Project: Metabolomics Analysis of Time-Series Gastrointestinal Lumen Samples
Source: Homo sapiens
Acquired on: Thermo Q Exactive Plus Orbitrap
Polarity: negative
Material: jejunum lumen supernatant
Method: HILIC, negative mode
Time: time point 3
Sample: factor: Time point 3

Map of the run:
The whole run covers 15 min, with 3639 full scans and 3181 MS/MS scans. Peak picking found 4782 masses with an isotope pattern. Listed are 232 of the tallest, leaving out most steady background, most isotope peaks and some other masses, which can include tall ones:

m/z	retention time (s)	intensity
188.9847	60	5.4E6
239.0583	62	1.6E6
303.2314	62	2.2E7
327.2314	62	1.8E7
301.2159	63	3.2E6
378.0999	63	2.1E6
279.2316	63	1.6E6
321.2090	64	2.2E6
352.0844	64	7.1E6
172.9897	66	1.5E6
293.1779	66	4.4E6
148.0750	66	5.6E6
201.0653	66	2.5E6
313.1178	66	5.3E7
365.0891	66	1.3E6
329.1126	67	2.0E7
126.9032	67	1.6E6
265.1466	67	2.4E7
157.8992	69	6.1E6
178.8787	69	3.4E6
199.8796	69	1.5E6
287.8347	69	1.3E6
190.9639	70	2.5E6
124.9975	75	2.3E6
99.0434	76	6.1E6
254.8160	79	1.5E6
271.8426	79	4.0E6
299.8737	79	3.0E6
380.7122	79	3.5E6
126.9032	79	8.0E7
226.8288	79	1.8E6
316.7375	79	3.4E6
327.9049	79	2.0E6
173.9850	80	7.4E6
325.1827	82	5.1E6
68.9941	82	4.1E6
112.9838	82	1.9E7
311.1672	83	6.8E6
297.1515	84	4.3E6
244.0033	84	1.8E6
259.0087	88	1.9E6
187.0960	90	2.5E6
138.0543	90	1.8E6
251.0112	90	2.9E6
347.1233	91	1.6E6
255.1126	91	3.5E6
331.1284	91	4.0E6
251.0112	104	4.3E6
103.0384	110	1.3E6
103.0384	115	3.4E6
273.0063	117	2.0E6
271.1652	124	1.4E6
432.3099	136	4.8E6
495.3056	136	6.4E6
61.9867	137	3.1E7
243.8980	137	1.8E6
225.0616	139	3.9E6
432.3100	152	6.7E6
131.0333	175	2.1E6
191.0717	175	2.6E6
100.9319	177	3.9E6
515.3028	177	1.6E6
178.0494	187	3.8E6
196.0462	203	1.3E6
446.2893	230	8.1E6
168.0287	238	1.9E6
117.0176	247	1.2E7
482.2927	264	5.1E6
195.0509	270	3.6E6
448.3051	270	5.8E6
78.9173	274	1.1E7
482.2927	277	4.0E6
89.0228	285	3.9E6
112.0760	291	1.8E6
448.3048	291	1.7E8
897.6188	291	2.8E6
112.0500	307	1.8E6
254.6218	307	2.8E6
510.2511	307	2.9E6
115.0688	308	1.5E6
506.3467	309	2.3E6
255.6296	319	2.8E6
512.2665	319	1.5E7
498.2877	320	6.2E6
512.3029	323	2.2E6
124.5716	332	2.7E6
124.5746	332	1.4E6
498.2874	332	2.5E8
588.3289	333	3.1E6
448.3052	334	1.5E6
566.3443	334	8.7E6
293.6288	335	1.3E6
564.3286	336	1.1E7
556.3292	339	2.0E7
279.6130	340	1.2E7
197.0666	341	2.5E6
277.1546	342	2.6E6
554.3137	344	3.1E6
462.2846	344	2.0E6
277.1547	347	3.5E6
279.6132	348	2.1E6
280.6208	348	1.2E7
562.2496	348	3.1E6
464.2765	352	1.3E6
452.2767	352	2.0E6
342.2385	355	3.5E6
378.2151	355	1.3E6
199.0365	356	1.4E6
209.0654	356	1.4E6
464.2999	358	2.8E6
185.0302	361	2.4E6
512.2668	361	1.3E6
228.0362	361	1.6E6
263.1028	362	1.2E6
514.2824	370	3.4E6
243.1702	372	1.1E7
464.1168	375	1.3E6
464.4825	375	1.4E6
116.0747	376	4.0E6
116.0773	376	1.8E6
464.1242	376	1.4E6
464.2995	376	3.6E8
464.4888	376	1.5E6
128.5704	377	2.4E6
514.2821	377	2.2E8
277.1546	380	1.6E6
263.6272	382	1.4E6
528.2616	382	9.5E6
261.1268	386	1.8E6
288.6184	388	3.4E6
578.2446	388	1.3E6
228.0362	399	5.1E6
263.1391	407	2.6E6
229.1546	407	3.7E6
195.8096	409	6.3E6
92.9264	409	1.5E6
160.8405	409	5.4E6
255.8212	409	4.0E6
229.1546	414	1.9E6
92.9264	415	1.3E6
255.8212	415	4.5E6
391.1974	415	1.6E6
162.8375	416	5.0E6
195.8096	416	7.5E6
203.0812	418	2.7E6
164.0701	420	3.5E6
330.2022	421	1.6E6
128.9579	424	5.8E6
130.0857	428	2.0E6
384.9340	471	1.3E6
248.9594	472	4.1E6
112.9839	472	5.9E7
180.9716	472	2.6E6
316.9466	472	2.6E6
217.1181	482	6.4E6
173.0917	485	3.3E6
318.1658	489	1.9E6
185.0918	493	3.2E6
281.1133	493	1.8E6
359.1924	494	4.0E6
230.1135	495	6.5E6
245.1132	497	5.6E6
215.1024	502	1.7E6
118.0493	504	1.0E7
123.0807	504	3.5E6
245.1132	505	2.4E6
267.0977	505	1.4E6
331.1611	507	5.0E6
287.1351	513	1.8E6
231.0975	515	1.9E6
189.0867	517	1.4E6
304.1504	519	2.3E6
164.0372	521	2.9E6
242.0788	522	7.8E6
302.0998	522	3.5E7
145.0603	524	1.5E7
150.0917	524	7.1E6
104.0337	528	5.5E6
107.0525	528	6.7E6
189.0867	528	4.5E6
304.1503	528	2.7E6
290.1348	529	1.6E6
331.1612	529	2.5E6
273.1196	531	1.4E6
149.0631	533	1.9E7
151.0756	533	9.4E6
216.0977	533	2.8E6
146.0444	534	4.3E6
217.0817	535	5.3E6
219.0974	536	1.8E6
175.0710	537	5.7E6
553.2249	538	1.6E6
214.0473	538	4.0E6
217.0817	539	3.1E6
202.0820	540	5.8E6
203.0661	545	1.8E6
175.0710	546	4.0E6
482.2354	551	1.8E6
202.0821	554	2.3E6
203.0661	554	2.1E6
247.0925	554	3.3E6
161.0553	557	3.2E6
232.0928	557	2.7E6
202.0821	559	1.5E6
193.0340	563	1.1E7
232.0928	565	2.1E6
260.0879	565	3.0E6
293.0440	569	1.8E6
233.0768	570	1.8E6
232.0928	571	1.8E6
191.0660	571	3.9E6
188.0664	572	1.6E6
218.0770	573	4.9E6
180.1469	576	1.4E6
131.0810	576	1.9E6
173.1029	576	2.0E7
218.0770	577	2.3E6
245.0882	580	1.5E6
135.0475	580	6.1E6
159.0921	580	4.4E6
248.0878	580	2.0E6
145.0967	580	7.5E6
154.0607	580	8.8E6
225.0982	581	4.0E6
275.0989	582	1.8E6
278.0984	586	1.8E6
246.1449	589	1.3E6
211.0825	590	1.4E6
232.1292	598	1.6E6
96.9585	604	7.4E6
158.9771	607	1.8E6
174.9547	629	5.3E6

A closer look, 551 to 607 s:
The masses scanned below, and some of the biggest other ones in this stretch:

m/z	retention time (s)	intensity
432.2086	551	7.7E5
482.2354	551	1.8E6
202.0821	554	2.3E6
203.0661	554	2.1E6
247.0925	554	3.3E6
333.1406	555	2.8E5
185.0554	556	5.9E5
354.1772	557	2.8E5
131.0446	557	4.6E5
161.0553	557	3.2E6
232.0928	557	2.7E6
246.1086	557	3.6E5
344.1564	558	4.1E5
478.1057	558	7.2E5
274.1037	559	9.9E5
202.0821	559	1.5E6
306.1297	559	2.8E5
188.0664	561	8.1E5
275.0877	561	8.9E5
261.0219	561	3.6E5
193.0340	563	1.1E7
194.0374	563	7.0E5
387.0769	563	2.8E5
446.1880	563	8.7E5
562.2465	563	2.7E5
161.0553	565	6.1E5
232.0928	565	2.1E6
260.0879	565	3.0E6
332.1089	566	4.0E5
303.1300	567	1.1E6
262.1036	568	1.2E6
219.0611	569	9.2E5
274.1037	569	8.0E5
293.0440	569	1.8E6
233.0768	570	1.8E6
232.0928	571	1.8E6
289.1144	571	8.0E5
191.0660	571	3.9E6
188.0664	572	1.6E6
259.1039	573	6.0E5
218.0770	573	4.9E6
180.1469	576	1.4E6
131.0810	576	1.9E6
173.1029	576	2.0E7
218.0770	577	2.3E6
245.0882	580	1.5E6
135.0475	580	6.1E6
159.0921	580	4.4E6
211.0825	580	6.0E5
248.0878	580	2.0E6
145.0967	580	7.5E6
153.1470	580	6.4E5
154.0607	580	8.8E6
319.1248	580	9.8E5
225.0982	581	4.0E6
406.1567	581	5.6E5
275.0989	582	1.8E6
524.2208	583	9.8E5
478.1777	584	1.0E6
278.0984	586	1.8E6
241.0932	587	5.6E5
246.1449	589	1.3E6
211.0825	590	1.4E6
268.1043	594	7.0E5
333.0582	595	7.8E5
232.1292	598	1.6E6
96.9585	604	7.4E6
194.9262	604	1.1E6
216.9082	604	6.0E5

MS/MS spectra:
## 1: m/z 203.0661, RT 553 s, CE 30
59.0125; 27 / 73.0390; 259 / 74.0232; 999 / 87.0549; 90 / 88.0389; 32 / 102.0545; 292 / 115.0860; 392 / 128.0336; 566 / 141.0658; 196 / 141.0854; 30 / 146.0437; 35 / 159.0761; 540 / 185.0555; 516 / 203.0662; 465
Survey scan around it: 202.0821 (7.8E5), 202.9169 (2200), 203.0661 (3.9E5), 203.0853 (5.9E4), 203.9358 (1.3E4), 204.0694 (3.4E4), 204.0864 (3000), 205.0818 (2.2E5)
Likely glycyl-glutamate, NCC(=O)NC(CCC(=O)O)C(=O)O or a close isomer (C7H12N2O5, [M-H]-). Confidence 0.77. Class: Carboxylic acids and derivatives.
Peak assignments: 73.0390 = C2H5N2O-; 74.0232 = C2H4NO2-; 87.0549 = C3H7N2O-; 102.0545 = C4H8NO2-; 115.0860 = C5H11N2O-; 128.0336 = C5H6NO3-; 141.0658 = C6H9N2O2-; 159.0761 = C6H11N2O3-; 185.0555 = C7H9N2O4-; 203.0662 = C7H11N2O5- precursor

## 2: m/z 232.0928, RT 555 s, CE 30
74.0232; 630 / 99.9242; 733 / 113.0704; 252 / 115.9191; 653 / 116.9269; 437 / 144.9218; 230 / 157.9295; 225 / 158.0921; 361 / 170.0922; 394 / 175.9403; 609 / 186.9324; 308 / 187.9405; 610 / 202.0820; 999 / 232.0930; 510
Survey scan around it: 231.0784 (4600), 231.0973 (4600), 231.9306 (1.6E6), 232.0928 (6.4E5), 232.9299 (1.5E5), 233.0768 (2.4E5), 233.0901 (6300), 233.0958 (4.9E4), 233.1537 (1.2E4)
C8H14N3O5-; most likely C8H15N3O5 as [M-H]-. No structure assigned. Much of the strong signal is not assigned to this ion. The spectrum may be mixed.

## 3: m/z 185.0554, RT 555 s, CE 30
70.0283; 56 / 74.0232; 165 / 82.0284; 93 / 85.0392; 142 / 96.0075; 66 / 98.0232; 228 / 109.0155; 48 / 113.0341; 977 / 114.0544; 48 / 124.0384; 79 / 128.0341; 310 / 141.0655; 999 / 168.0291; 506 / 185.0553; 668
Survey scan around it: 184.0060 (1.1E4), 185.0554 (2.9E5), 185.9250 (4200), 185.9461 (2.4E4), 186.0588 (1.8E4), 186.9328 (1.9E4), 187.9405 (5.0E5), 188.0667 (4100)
Elutes with scan 1, and the two masses fit one molecule, C7H12N2O5, as [M-H]- there and [M-H-H2O]- here. The ion is then C7H9N2O4-.
Peak assignments: 70.0283 = C3H4NO-; 74.0232 = C2H4NO2-; 82.0284 = C4H4NO-; 85.0392 = C3H5N2O-; 96.0075 = C4H2NO2-; 98.0232 = C4H4NO2-; 113.0341 = C4H5N2O2-; 114.0544 = C5H8NO2-; 124.0384 = C6H6NO2-; 128.0341 = C5H6NO3-; 141.0655 = C6H9N2O2-; 168.0291 = C7H6NO4-; 185.0553 = C7H9N2O4- precursor

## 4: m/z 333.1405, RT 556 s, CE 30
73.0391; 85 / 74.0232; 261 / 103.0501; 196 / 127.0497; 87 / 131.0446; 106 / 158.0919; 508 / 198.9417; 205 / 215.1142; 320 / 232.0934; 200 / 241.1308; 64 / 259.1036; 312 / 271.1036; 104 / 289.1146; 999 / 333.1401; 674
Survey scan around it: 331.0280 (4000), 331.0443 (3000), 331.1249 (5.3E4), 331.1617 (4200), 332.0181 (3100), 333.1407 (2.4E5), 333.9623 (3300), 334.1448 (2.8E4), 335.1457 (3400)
Ion formula probably C12H21N4O7-. Another ion of the same compound would help confirm this. Confidence 0.65.
Peak assignments: 73.0391 = C2H5N2O-; 74.0232 = C2H4NO2-; 103.0501 = C3H7N2O2-; 127.0497 = C5H7N2O2-; 131.0446 = C4H7N2O3-; 158.0919 = C6H12N3O2-; 333.1401 = C12H21N4O7- precursor

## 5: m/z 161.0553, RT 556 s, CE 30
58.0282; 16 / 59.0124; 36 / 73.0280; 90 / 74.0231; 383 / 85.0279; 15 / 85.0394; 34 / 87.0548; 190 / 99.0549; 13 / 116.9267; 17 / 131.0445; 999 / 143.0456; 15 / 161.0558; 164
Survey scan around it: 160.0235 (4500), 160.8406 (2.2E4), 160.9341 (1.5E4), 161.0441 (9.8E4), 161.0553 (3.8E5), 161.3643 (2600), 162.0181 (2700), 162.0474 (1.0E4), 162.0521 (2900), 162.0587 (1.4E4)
Serylglycine, C5H10N2O4, [M-H]-, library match (level 2). SMILES OC(=O)CNC(=O)C(N)CO. Belongs to Carboxylic acids and derivatives.
Peak assignments: 58.0282 = C2H4NO-; 74.0231 = C2H4NO2- glycinate; 85.0394 = C3H5N2O-; 87.0548 = C3H7N2O-; 99.0549 = C4H7N2O-; 131.0445 = C4H7N2O3-; 143.0456 = C5H7N2O3-; 161.0558 = C5H9N2O4- precursor

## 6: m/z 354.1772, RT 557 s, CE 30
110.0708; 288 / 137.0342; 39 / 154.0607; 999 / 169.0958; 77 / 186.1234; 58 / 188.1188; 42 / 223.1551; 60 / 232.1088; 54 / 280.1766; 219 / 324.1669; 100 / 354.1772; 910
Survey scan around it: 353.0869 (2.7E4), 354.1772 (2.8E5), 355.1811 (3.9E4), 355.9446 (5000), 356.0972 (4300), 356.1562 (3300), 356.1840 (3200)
C15H24N5O5-; most likely C15H25N5O5 as [M-H]-. No structure assigned. Confidence 0.77.
Peak assignments: 110.0708 = C5H8N3-; 154.0607 = C6H8N3O2-; 169.0958 = C8H13N2O2-; 186.1234 = C8H16N3O2-; 223.1551 = C11H19N4O-; 354.1772 = C15H24N5O5- precursor
Structure candidates for C15H25N5O5 [M-H]-, most likely first: CCC(C)C(NC(=O)C(N)CO)C(=O)NC(Cc1cnc[nH]1)C(=O)O: 27%; CC(C)CC(NC(=O)C(N)CO)C(=O)NC(Cc1cnc[nH]1)C(=O)O: 19%; CC(C)CC(N)C(=O)NC(CO)C(=O)NC(Cc1cnc[nH]1)C(=O)O: 8%; CCC(C)C(N)C(=O)NC(CO)C(=O)NC(Cc1cnc[nH]1)C(=O)O: 5%; CC(C)C(N)C(=O)NC(C(=O)NC(Cc1cnc[nH]1)C(=O)O)C(C)O: 3%; something else: 38%

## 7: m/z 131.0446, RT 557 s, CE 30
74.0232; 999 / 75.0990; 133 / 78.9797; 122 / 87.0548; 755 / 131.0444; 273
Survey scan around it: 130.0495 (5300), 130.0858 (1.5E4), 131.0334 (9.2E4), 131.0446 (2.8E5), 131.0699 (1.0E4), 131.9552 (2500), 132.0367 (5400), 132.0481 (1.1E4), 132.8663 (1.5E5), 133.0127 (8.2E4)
Comes out with scan 5, whose fragments include this mass, so it may be a piece broken off in the ion source. From this scan alone: Tentatively Glycyl-glycine, NCC(=O)NCC(=O)O or a related isomer (C4H8N2O3, [M-H]-). Confidence 0.52.
Peak assignments: 74.0232 = C2H4NO2-; 87.0548 = C3H7N2O-; 131.0444 = C4H7N2O3- precursor
Structure candidates for C4H8N2O3 [M-H]-, most likely first: Glycyl-glycine, NCC(=O)NCC(=O)O: 36%; something else: 64%

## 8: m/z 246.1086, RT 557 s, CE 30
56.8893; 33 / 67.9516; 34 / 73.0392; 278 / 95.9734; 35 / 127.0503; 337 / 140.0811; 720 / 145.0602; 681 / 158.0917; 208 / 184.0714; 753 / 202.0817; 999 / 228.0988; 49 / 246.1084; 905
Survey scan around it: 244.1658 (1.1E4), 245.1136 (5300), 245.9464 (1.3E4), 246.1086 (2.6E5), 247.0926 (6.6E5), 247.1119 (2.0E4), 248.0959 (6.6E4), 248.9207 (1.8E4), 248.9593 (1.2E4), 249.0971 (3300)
Tentatively H-thr-gln-oh, CC(O)C(N)C(=O)NC(CCC(N)=O)C(=O)O or a related isomer (C9H17N3O5, [M-H]-). Confidence 0.68. Class: Carboxylic acids and derivatives.
Peak assignments: 73.0392 = C2H5N2O-; 127.0503 = C5H7N2O2-; 140.0811 = C6H10N3O-; 145.0602 = C5H9N2O3-; 158.0917 = C6H12N3O2-; 184.0714 = C7H10N3O3-; 202.0817 = C7H12N3O4-; 246.1084 = C9H16N3O5- precursor

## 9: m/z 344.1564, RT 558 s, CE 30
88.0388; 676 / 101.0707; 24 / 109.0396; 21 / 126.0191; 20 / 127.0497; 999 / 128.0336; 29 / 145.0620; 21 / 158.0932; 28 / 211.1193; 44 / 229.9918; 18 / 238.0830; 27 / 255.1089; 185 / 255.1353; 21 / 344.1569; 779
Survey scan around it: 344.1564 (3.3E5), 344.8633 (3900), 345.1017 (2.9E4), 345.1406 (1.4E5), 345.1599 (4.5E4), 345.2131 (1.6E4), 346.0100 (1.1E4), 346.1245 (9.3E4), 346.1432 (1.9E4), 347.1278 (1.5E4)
Ion formula probably C13H22N5O6-. Confidence 0.51.
Peak assignments: 88.0388 = C3H6NO2-; 127.0497 = C5H7N2O2-; 344.1569 = C13H22N5O6- precursor
Structure candidates for C13H23N5O6 [M-H]-, most likely first: Gln-Gln-Ala, CC(NC(=O)C(CCC(N)=O)NC(=O)C(N)CCC(N)=O)C(=O)O: 16%; Ala-Gln-Gln, CC(N)C(=O)NC(CCC(N)=O)C(=O)NC(CCC(N)=O)C(=O)O: 5%; something else: 79%

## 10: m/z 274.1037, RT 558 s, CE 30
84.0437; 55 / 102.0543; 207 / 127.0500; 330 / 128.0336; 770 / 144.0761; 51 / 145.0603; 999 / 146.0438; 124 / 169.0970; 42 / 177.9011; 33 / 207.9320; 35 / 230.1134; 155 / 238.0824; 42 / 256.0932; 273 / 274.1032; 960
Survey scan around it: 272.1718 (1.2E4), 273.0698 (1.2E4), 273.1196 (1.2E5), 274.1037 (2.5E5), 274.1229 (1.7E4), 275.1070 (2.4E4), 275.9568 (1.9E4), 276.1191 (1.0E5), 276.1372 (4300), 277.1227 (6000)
The ion is C10H16N3O6-. Confidence 1.00. Class: Carboxylic acids and derivatives.
Peak assignments: 84.0437 = C4H6NO-; 102.0543 = C4H8NO2-; 127.0500 = C5H7N2O2-; 128.0336 = C5H6NO3-; 144.0761 = C5H10N3O2-; 145.0603 = C5H9N2O3-; 146.0438 = C5H8NO4-; 169.0970 = C8H13N2O2-; 230.1134 = C9H16N3O4-; 238.0824 = C10H12N3O4-; 274.1032 = C10H16N3O6- precursor

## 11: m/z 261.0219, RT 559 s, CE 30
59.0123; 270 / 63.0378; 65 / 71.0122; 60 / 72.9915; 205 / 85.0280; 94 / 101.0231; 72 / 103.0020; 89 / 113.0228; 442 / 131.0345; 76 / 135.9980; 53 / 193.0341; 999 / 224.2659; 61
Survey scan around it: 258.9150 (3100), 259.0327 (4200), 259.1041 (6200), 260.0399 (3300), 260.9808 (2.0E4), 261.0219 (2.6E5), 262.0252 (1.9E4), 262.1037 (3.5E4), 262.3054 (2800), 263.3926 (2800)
C7H10NaO9-; most likely C6H10O7 as [M-H+HCOONa]-. No structure assigned. Another ion of the same compound would help confirm this. Confidence 0.78.
Peak assignments: 59.0123 = C2H3O2-; 71.0122 = C3H3O2-; 72.9915 = C2HO3-; 85.0280 = C4H5O2-; 101.0231 = C4H5O3-; 103.0020 = C3H3O4-; 113.0228 = C5H5O3-; 131.0345 = C5H7O4-; 193.0341 = C6H9O7-

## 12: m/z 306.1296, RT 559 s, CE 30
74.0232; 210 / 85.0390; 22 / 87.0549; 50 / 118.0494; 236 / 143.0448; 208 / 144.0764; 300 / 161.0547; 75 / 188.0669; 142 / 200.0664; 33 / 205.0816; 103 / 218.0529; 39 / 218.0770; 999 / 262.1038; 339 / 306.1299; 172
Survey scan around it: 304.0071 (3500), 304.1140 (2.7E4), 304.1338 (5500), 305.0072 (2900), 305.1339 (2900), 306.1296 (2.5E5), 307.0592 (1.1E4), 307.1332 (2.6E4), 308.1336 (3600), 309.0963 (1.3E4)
Ion formula probably C11H20N3O7-. Another ion of the same compound would help confirm this. Confidence 0.71.
Peak assignments: 74.0232 = C2H4NO2-; 87.0549 = C3H7N2O-; 118.0494 = C4H8NO3-; 143.0448 = C5H7N2O3-; 144.0764 = C5H10N3O2-; 161.0547 = C5H9N2O4-; 205.0816 = C7H13N2O5-; 218.0770 = C7H12N3O5-; 306.1299 = C11H20N3O7- precursor

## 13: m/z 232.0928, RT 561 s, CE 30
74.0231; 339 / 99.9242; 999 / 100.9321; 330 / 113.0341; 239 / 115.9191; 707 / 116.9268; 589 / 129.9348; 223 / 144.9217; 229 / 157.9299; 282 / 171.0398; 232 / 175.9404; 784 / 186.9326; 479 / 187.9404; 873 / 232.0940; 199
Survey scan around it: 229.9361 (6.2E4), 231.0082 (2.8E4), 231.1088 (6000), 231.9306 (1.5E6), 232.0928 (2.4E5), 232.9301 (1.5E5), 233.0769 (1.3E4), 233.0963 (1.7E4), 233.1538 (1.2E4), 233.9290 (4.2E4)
C8H14N3O5-; most likely C8H15N3O5 as [M-H]-. No structure assigned. Much of the strong signal is not assigned to this ion. The spectrum may be mixed.

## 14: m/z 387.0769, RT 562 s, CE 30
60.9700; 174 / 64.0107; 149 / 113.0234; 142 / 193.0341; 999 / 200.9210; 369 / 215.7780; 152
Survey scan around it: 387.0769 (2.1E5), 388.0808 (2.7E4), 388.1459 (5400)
Comes out with scan 11, and together they fit one molecule, C6H10O7, as [M-H+HCOONa]- there and [2M-H]- here. So this ion is probably C12H19O14-.
Peak assignments: 113.0234 = C5H5O3-; 193.0341 = C6H9O7-

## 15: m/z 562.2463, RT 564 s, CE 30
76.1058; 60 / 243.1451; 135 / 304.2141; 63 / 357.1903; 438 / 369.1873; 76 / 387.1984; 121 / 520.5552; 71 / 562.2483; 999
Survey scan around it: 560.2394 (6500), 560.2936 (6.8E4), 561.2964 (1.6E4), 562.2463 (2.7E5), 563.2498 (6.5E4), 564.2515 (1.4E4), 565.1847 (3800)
Tentative formulas, best first: C25H40NO13- 0.43.

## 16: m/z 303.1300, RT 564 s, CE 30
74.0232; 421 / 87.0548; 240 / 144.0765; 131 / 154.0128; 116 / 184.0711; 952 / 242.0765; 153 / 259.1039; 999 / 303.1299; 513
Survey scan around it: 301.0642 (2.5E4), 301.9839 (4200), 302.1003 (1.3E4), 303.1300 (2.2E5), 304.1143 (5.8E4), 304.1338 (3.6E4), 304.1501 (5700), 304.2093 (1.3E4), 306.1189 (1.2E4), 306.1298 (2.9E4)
C11H19N4O6-; most likely C11H20N4O6 as [M-H]-. No structure assigned. Confidence 0.98. Class: Polypeptides.
Peak assignments: 74.0232 = C2H4NO2-; 87.0548 = C3H7N2O-; 144.0765 = C5H10N3O2-; 154.0128 = C6H4NO4-; 184.0711 = C7H10N3O3-; 242.0765 = C9H12N3O5-; 303.1299 = C11H19N4O6- precursor

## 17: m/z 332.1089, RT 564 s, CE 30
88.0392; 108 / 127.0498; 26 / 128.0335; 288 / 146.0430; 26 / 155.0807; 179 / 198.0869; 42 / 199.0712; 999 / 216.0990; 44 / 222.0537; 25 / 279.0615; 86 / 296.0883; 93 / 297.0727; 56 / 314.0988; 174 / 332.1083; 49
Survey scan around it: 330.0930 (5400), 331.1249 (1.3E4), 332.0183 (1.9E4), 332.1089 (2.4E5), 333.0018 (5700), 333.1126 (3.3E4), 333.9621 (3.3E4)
Ion formula probably C12H18N3O8-. Confidence 0.61.
Peak assignments: 88.0392 = C3H6NO2-; 128.0335 = C5H6NO3-; 155.0807 = C7H11N2O2-; 198.0869 = C8H12N3O3-; 199.0712 = C8H11N2O4-; 279.0615 = C12H11N2O6-; 332.1083 = C12H18N3O8- precursor
Structure candidates for C12H19N3O8 [M-H]-, most likely first: Cartalax, CC(N)C(=O)NC(CCC(=O)O)C(=O)NC(CC(=O)O)C(=O)O: 17%; Asp-Glu-Ala, CC(NC(=O)C(CCC(=O)O)NC(=O)C(N)CC(=O)O)C(=O)O: 12%; Glu-Ala-Asp, CC(NC(=O)C(N)CCC(=O)O)C(=O)NC(CC(=O)O)C(=O)O: 11%; Asp-Ala-Glu, CC(NC(=O)C(N)CC(=O)O)C(=O)NC(CCC(=O)O)C(=O)O: 3%; something else: 57%

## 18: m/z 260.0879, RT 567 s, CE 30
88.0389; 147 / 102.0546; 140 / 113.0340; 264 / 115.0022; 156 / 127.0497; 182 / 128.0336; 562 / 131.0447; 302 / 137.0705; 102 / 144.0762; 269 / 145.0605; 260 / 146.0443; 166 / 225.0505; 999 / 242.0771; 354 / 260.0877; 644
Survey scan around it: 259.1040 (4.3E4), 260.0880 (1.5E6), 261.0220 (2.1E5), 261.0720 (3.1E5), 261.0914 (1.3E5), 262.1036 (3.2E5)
C9H14N3O6-; most likely C9H15N3O6 as [M-H]-. No structure assigned. Confidence 0.97. Class: Carboxylic acids and derivatives.
Peak assignments: 88.0389 = C3H6NO2-; 102.0546 = C4H8NO2-; 113.0340 = C4H5N2O2-; 115.0022 = C4H3O4-; 127.0497 = C5H7N2O2-; 128.0336 = C5H6NO3-; 131.0447 = C4H7N2O3-; 137.0705 = C7H9N2O-; 144.0762 = C5H10N3O2-; 145.0605 = C5H9N2O3-; 146.0443 = C5H8NO4-; 225.0505 = C9H9N2O5-; 242.0771 = C9H12N3O5-; 260.0877 = C9H14N3O6- precursor
Structure candidates for C9H15N3O6 [M-H]-, most likely first: aspartylglutamine, NC(=O)CCC(NC(=O)C(N)CC(=O)O)C(=O)O: 7%; Asn-Glu, NC(=O)CC(N)C(=O)NC(CCC(=O)O)C(=O)O: 4%; something else: 89%

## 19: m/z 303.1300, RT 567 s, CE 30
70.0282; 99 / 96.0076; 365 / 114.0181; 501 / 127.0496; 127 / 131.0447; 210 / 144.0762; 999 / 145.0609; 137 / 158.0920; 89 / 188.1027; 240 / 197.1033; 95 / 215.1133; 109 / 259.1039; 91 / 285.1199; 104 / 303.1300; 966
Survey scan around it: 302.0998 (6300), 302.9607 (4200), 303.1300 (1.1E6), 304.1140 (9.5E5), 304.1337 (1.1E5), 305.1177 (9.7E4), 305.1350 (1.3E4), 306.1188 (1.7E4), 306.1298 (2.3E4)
The ion is C11H19N4O6-. Confidence 1.00.
Peak assignments: 70.0282 = C3H4NO-; 96.0076 = C4H2NO2-; 114.0181 = C4H4NO3-; 127.0496 = C5H7N2O2-; 131.0447 = C4H7N2O3-; 144.0762 = C5H10N3O2-; 145.0609 = C5H9N2O3-; 158.0920 = C6H12N3O2-; 188.1027 = C7H14N3O3-; 197.1033 = C8H13N4O2-; 215.1133 = C8H15N4O3-; 303.1300 = C11H19N4O6- precursor

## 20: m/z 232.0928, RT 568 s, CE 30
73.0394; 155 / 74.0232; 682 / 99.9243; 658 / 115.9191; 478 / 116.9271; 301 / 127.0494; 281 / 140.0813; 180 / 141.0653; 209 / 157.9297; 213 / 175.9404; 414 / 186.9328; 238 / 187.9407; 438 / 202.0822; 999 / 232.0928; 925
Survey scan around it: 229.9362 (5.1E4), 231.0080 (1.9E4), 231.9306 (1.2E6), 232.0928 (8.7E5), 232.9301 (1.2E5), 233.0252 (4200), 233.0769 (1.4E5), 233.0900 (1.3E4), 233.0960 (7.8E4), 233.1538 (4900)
C8H14N3O5-; most likely C8H15N3O5 as [M-H]-. No structure assigned. The spectrum may be mixed.

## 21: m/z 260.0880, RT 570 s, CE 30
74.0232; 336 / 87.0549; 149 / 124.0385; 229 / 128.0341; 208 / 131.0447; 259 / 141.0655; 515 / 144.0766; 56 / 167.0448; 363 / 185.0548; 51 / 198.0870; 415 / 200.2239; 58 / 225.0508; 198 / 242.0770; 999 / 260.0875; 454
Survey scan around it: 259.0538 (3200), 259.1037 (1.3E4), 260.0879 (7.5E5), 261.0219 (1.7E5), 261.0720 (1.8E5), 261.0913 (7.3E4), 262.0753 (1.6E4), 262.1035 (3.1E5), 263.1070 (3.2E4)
Tentatively NC(CCC(=O)NCC(=O)NCC(=O)O)C(=O)O or a related isomer (C9H15N3O6, [M-H]-). Confidence 0.51.
Peak assignments: 74.0232 = C2H4NO2-; 87.0549 = C3H7N2O-; 124.0385 = C6H6NO2-; 128.0341 = C5H6NO3-; 131.0447 = C4H7N2O3-; 141.0655 = C6H9N2O2-; 144.0766 = C5H10N3O2-; 167.0448 = C7H7N2O3-; 185.0548 = C7H9N2O4-; 198.0870 = C8H12N3O3-; 225.0508 = C9H9N2O5-; 242.0770 = C9H12N3O5-; 260.0875 = C9H14N3O6- precursor
Structure candidates for C9H15N3O6 [M-H]-, most likely first: NC(CCC(=O)NCC(=O)NCC(=O)O)C(=O)O: 35%; Glu-Gly-Gly, NC(CCC(=O)O)C(=O)NCC(=O)NCC(=O)O: 6%; something else: 59%

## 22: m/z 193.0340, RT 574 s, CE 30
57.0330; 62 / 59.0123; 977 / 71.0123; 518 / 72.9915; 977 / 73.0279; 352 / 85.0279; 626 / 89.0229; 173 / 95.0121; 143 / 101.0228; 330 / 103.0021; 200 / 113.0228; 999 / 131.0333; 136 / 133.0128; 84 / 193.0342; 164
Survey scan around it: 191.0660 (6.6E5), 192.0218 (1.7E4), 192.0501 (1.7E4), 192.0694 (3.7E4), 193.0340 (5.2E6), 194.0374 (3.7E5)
This mass peaks at the same time as that of scan 11, and together they fit one molecule, C6H10O7, as [M-H+HCOONa]- there and [M-H]- here. Tentatively 2,3,4,5-tetrahydroxy-6-oxohexanoic acid, O=CC(O)C(O)C(O)C(O)C(=O)O or a related isomer (C6H10O7, [M-H]-). Confidence 0.63. Class: Organooxygen compounds.
Peak assignments: 57.0330 = C3H5O-; 59.0123 = C2H3O2-; 71.0123 = C3H3O2-; 72.9915 = C2HO3-; 73.0279 = C3H5O2-; 85.0279 = C4H5O2-; 89.0229 = C3H5O3-; 95.0121 = C5H3O2-; 101.0228 = C4H5O3-; 103.0021 = C3H3O4-; 113.0228 = C5H5O3-; 131.0333 = C5H7O4-; 133.0128 = C4H5O5-; 193.0342 = C6H9O7- precursor

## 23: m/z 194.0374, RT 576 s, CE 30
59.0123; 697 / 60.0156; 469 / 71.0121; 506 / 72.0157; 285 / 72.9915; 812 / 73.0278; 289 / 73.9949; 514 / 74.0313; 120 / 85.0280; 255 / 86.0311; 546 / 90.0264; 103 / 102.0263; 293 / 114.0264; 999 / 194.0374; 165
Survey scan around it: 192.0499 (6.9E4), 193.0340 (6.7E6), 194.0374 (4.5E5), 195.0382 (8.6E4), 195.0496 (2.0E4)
The ion is C6H9O7-. What was isolated is the M+1 isotope of that ion.

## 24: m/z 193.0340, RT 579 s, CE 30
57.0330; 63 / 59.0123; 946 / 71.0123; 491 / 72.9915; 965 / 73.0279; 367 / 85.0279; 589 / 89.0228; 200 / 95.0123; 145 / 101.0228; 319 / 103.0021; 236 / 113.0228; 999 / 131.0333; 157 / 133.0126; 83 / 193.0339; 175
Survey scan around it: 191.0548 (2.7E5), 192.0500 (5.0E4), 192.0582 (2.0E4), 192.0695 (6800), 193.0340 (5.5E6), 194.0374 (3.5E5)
This mass peaks at the same time as that of scan 11, and together they fit one molecule, C6H10O7, as [M-H+HCOONa]- there and [M-H]- here. Tentatively 2,3,4,5-tetrahydroxy-6-oxohexanoic acid, O=CC(O)C(O)C(O)C(O)C(=O)O or a related isomer (C6H10O7, [M-H]-). Confidence 0.63. Class: Organooxygen compounds.
Peak assignments: 57.0330 = C3H5O-; 59.0123 = C2H3O2-; 71.0123 = C3H3O2-; 72.9915 = C2HO3-; 73.0279 = C3H5O2-; 85.0279 = C4H5O2-; 89.0228 = C3H5O3-; 95.0123 = C5H3O2-; 101.0228 = C4H5O3-; 103.0021 = C3H3O4-; 113.0228 = C5H5O3-; 131.0333 = C5H7O4-; 133.0126 = C4H5O5-; 193.0339 = C6H9O7- precursor

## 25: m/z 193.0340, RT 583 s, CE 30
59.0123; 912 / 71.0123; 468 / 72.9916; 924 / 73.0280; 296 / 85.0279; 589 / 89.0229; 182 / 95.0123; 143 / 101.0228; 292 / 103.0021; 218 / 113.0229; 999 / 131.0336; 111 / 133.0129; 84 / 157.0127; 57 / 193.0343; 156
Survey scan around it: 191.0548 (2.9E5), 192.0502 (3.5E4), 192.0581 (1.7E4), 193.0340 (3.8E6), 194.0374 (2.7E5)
This mass peaks at the same time as that of scan 11, and the two masses fit one molecule, C6H10O7, as [M-H+HCOONa]- there and [M-H]- here. Tentatively 2,3,4,5-tetrahydroxy-6-oxohexanoic acid, O=CC(O)C(O)C(O)C(O)C(=O)O or a related isomer (C6H10O7, [M-H]-). Confidence 0.63. Class: Organooxygen compounds.
Peak assignments: 59.0123 = C2H3O2-; 71.0123 = C3H3O2-; 72.9916 = C2HO3-; 73.0280 = C3H5O2-; 85.0279 = C4H5O2-; 89.0229 = C3H5O3-; 95.0123 = C5H3O2-; 101.0228 = C4H5O3-; 103.0021 = C3H3O4-; 113.0229 = C5H5O3-; 131.0336 = C5H7O4-; 133.0129 = C4H5O5-; 157.0127 = C6H5O5-; 193.0343 = C6H9O7- precursor

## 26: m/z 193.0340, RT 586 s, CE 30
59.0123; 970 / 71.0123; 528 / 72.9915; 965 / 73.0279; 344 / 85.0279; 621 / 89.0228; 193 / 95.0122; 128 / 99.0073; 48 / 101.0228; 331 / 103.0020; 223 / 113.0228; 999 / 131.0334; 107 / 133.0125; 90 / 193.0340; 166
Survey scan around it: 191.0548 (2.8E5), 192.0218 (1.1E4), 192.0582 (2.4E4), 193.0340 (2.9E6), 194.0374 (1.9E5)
This mass peaks at the same time as that of scan 11, and the two masses fit one molecule, C6H10O7, as [M-H+HCOONa]- there and [M-H]- here. Tentatively 2,3,4,5-tetrahydroxy-6-oxohexanoic acid, O=CC(O)C(O)C(O)C(O)C(=O)O or a related isomer (C6H10O7, [M-H]-). Confidence 0.63. Class: Organooxygen compounds.
Peak assignments: 59.0123 = C2H3O2-; 71.0123 = C3H3O2-; 72.9915 = C2HO3-; 73.0279 = C3H5O2-; 85.0279 = C4H5O2-; 89.0228 = C3H5O3-; 95.0122 = C5H3O2-; 99.0073 = C4H3O3-; 101.0228 = C4H5O3-; 103.0020 = C3H3O4-; 113.0228 = C5H5O3-; 131.0334 = C5H7O4-; 133.0125 = C4H5O5-; 193.0340 = C6H9O7- precursor

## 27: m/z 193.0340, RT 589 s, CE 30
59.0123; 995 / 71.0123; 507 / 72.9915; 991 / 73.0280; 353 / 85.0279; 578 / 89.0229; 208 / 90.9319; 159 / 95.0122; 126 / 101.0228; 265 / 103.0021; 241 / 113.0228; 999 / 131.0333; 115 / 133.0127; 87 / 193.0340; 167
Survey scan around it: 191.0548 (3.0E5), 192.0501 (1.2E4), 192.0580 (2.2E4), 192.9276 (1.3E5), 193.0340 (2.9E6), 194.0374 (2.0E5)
This mass peaks at the same time as that of scan 11, and the two masses fit one molecule, C6H10O7, as [M-H+HCOONa]- there and [M-H]- here. The ion is then C6H9O7-.
Peak assignments: 59.0123 = C2H3O2-; 71.0123 = C3H3O2-; 72.9915 = C2HO3-; 73.0280 = C3H5O2-; 85.0279 = C4H5O2-; 89.0229 = C3H5O3-; 95.0122 = C5H3O2-; 101.0228 = C4H5O3-; 103.0021 = C3H3O4-; 113.0228 = C5H5O3-; 131.0333 = C5H7O4-; 133.0127 = C4H5O5-; 193.0340 = C6H9O7- precursor

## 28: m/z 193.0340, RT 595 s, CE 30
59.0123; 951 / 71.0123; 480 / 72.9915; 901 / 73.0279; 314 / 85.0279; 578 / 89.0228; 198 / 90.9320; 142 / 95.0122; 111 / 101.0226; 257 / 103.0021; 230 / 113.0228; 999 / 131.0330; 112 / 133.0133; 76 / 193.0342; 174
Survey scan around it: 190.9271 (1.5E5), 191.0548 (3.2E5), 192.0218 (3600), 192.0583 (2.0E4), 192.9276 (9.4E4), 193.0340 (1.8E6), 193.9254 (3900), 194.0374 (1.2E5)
This mass peaks at the same time as that of scan 11, and together they fit one molecule, C6H10O7, as [M-H+HCOONa]- there and [M-H]- here. Tentatively 2,3,4,5-tetrahydroxy-6-oxohexanoic acid, O=CC(O)C(O)C(O)C(O)C(=O)O or a related isomer (C6H10O7, [M-H]-). Confidence 0.63. Class: Organooxygen compounds.
Peak assignments: 59.0123 = C2H3O2-; 71.0123 = C3H3O2-; 72.9915 = C2HO3-; 73.0279 = C3H5O2-; 85.0279 = C4H5O2-; 89.0228 = C3H5O3-; 95.0122 = C5H3O2-; 101.0226 = C4H5O3-; 103.0021 = C3H3O4-; 113.0228 = C5H5O3-; 131.0330 = C5H7O4-; 133.0133 = C4H5O5-; 193.0342 = C6H9O7- precursor

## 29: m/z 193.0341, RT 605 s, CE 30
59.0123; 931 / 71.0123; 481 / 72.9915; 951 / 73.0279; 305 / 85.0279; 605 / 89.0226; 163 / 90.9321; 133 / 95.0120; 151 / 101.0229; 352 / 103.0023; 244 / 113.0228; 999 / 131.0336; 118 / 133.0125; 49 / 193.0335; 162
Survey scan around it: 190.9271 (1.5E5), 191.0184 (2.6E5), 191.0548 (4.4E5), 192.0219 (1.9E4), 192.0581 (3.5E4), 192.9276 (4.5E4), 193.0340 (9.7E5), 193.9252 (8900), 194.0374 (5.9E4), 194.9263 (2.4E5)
This mass peaks at the same time as that of scan 11, and together they fit one molecule, C6H10O7, as [M-H+HCOONa]- there and [M-H]- here. Tentatively 2,3,4,5-tetrahydroxy-6-oxohexanoic acid, O=CC(O)C(O)C(O)C(O)C(=O)O or a related isomer (C6H10O7, [M-H]-). Confidence 0.63. Class: Organooxygen compounds.
Peak assignments: 59.0123 = C2H3O2-; 71.0123 = C3H3O2-; 72.9915 = C2HO3-; 73.0279 = C3H5O2-; 85.0279 = C4H5O2-; 89.0226 = C3H5O3-; 95.0120 = C5H3O2-; 101.0229 = C4H5O3-; 103.0023 = C3H3O4-; 113.0228 = C5H5O3-; 131.0336 = C5H7O4-; 133.0125 = C4H5O5-; 193.0335 = C6H9O7- precursor

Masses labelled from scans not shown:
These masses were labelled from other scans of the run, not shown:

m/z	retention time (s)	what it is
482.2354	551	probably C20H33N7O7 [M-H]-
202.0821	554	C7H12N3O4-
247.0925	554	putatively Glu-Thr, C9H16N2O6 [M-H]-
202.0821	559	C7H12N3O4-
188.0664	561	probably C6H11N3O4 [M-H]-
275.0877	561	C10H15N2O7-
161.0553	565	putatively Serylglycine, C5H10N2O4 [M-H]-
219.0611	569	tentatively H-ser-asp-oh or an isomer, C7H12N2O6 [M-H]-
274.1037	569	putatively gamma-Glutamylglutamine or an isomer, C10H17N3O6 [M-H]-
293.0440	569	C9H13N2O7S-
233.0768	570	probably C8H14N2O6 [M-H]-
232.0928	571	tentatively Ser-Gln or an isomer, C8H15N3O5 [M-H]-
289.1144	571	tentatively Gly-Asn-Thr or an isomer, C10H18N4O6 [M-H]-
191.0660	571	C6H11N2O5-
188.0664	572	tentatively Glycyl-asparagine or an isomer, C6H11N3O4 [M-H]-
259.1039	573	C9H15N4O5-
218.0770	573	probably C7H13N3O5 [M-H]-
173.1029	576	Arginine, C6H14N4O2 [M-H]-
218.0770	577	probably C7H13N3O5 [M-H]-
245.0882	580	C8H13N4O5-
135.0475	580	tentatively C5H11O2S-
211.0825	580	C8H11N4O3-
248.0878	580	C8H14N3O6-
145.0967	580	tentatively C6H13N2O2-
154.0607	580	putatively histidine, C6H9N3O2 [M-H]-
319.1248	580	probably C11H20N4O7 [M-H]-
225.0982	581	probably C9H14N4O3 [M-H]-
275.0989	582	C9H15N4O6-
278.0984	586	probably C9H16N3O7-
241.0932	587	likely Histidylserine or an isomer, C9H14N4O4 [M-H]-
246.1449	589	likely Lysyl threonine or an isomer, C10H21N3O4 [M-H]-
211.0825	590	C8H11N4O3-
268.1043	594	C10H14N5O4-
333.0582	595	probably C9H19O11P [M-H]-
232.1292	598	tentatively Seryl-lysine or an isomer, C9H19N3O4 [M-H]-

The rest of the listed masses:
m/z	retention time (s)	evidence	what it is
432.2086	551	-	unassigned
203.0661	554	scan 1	likely glycyl-glutamate or an isomer, C7H12N2O5 [M-H]-
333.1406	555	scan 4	tentatively C12H21N4O7-
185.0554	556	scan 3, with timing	probably [M-H-H2O]- of the molecule that gives 203.0661 (likely glycyl-glutamate or an isomer)
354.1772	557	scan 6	probably C15H25N5O5 [M-H]-
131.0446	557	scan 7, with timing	tentatively Glycyl-glycine or an isomer, C4H8N2O3 [M-H]-, though it may just be an in-source fragment of the molecule that gives 161.0553 (putatively Serylglycine)
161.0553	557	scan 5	putatively Serylglycine, C5H10N2O4 [M-H]-
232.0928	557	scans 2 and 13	probably C8H15N3O5 [M-H]- (the spectrum may be mixed)
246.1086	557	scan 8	tentatively H-thr-gln-oh or an isomer, C9H17N3O5 [M-H]-
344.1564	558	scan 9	tentatively C13H22N5O6-
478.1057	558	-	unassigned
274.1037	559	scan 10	C10H16N3O6-
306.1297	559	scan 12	tentatively C11H20N3O7-
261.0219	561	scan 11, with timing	probably [M-H+HCOONa]- of the molecule that gives 193.0340 (tentatively 2,3,4,5-tetrahydroxy-6-oxohexanoic acid or an isomer)
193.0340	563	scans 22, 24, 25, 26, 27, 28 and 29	tentatively 2,3,4,5-tetrahydroxy-6-oxohexanoic acid or an isomer, C6H10O7 [M-H]-
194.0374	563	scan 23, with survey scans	probably an isotope peak of 193.0340
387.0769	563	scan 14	probably C12H19O14-
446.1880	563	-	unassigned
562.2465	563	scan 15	unassigned
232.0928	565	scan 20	probably C8H15N3O5 [M-H]- (the spectrum may be mixed)
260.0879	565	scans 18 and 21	tentatively NC(CCC(=O)NCC(=O)NCC(=O)O)C(=O)O or an isomer, C9H15N3O6 [M-H]-
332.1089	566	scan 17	tentatively C12H18N3O8-
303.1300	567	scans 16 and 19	probably C11H20N4O6 [M-H]-
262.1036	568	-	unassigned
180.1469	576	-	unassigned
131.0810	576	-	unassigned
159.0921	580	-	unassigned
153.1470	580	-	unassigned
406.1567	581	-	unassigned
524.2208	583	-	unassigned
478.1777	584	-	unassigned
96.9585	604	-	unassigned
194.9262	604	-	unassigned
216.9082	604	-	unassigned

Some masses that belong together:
- At 554 s, 2 masses probably come from one molecule, likely glycyl-glutamate or an isomer (C7H12N2O5): 203.0661 [M-H]- and 185.0554 [M-H-H2O]-.
- At 563 s, 2 masses probably come from one molecule, tentatively 2,3,4,5-tetrahydroxy-6-oxohexanoic acid or an isomer (C6H10O7): 193.0340 [M-H]- and 261.0219 [M-H+HCOONa]-.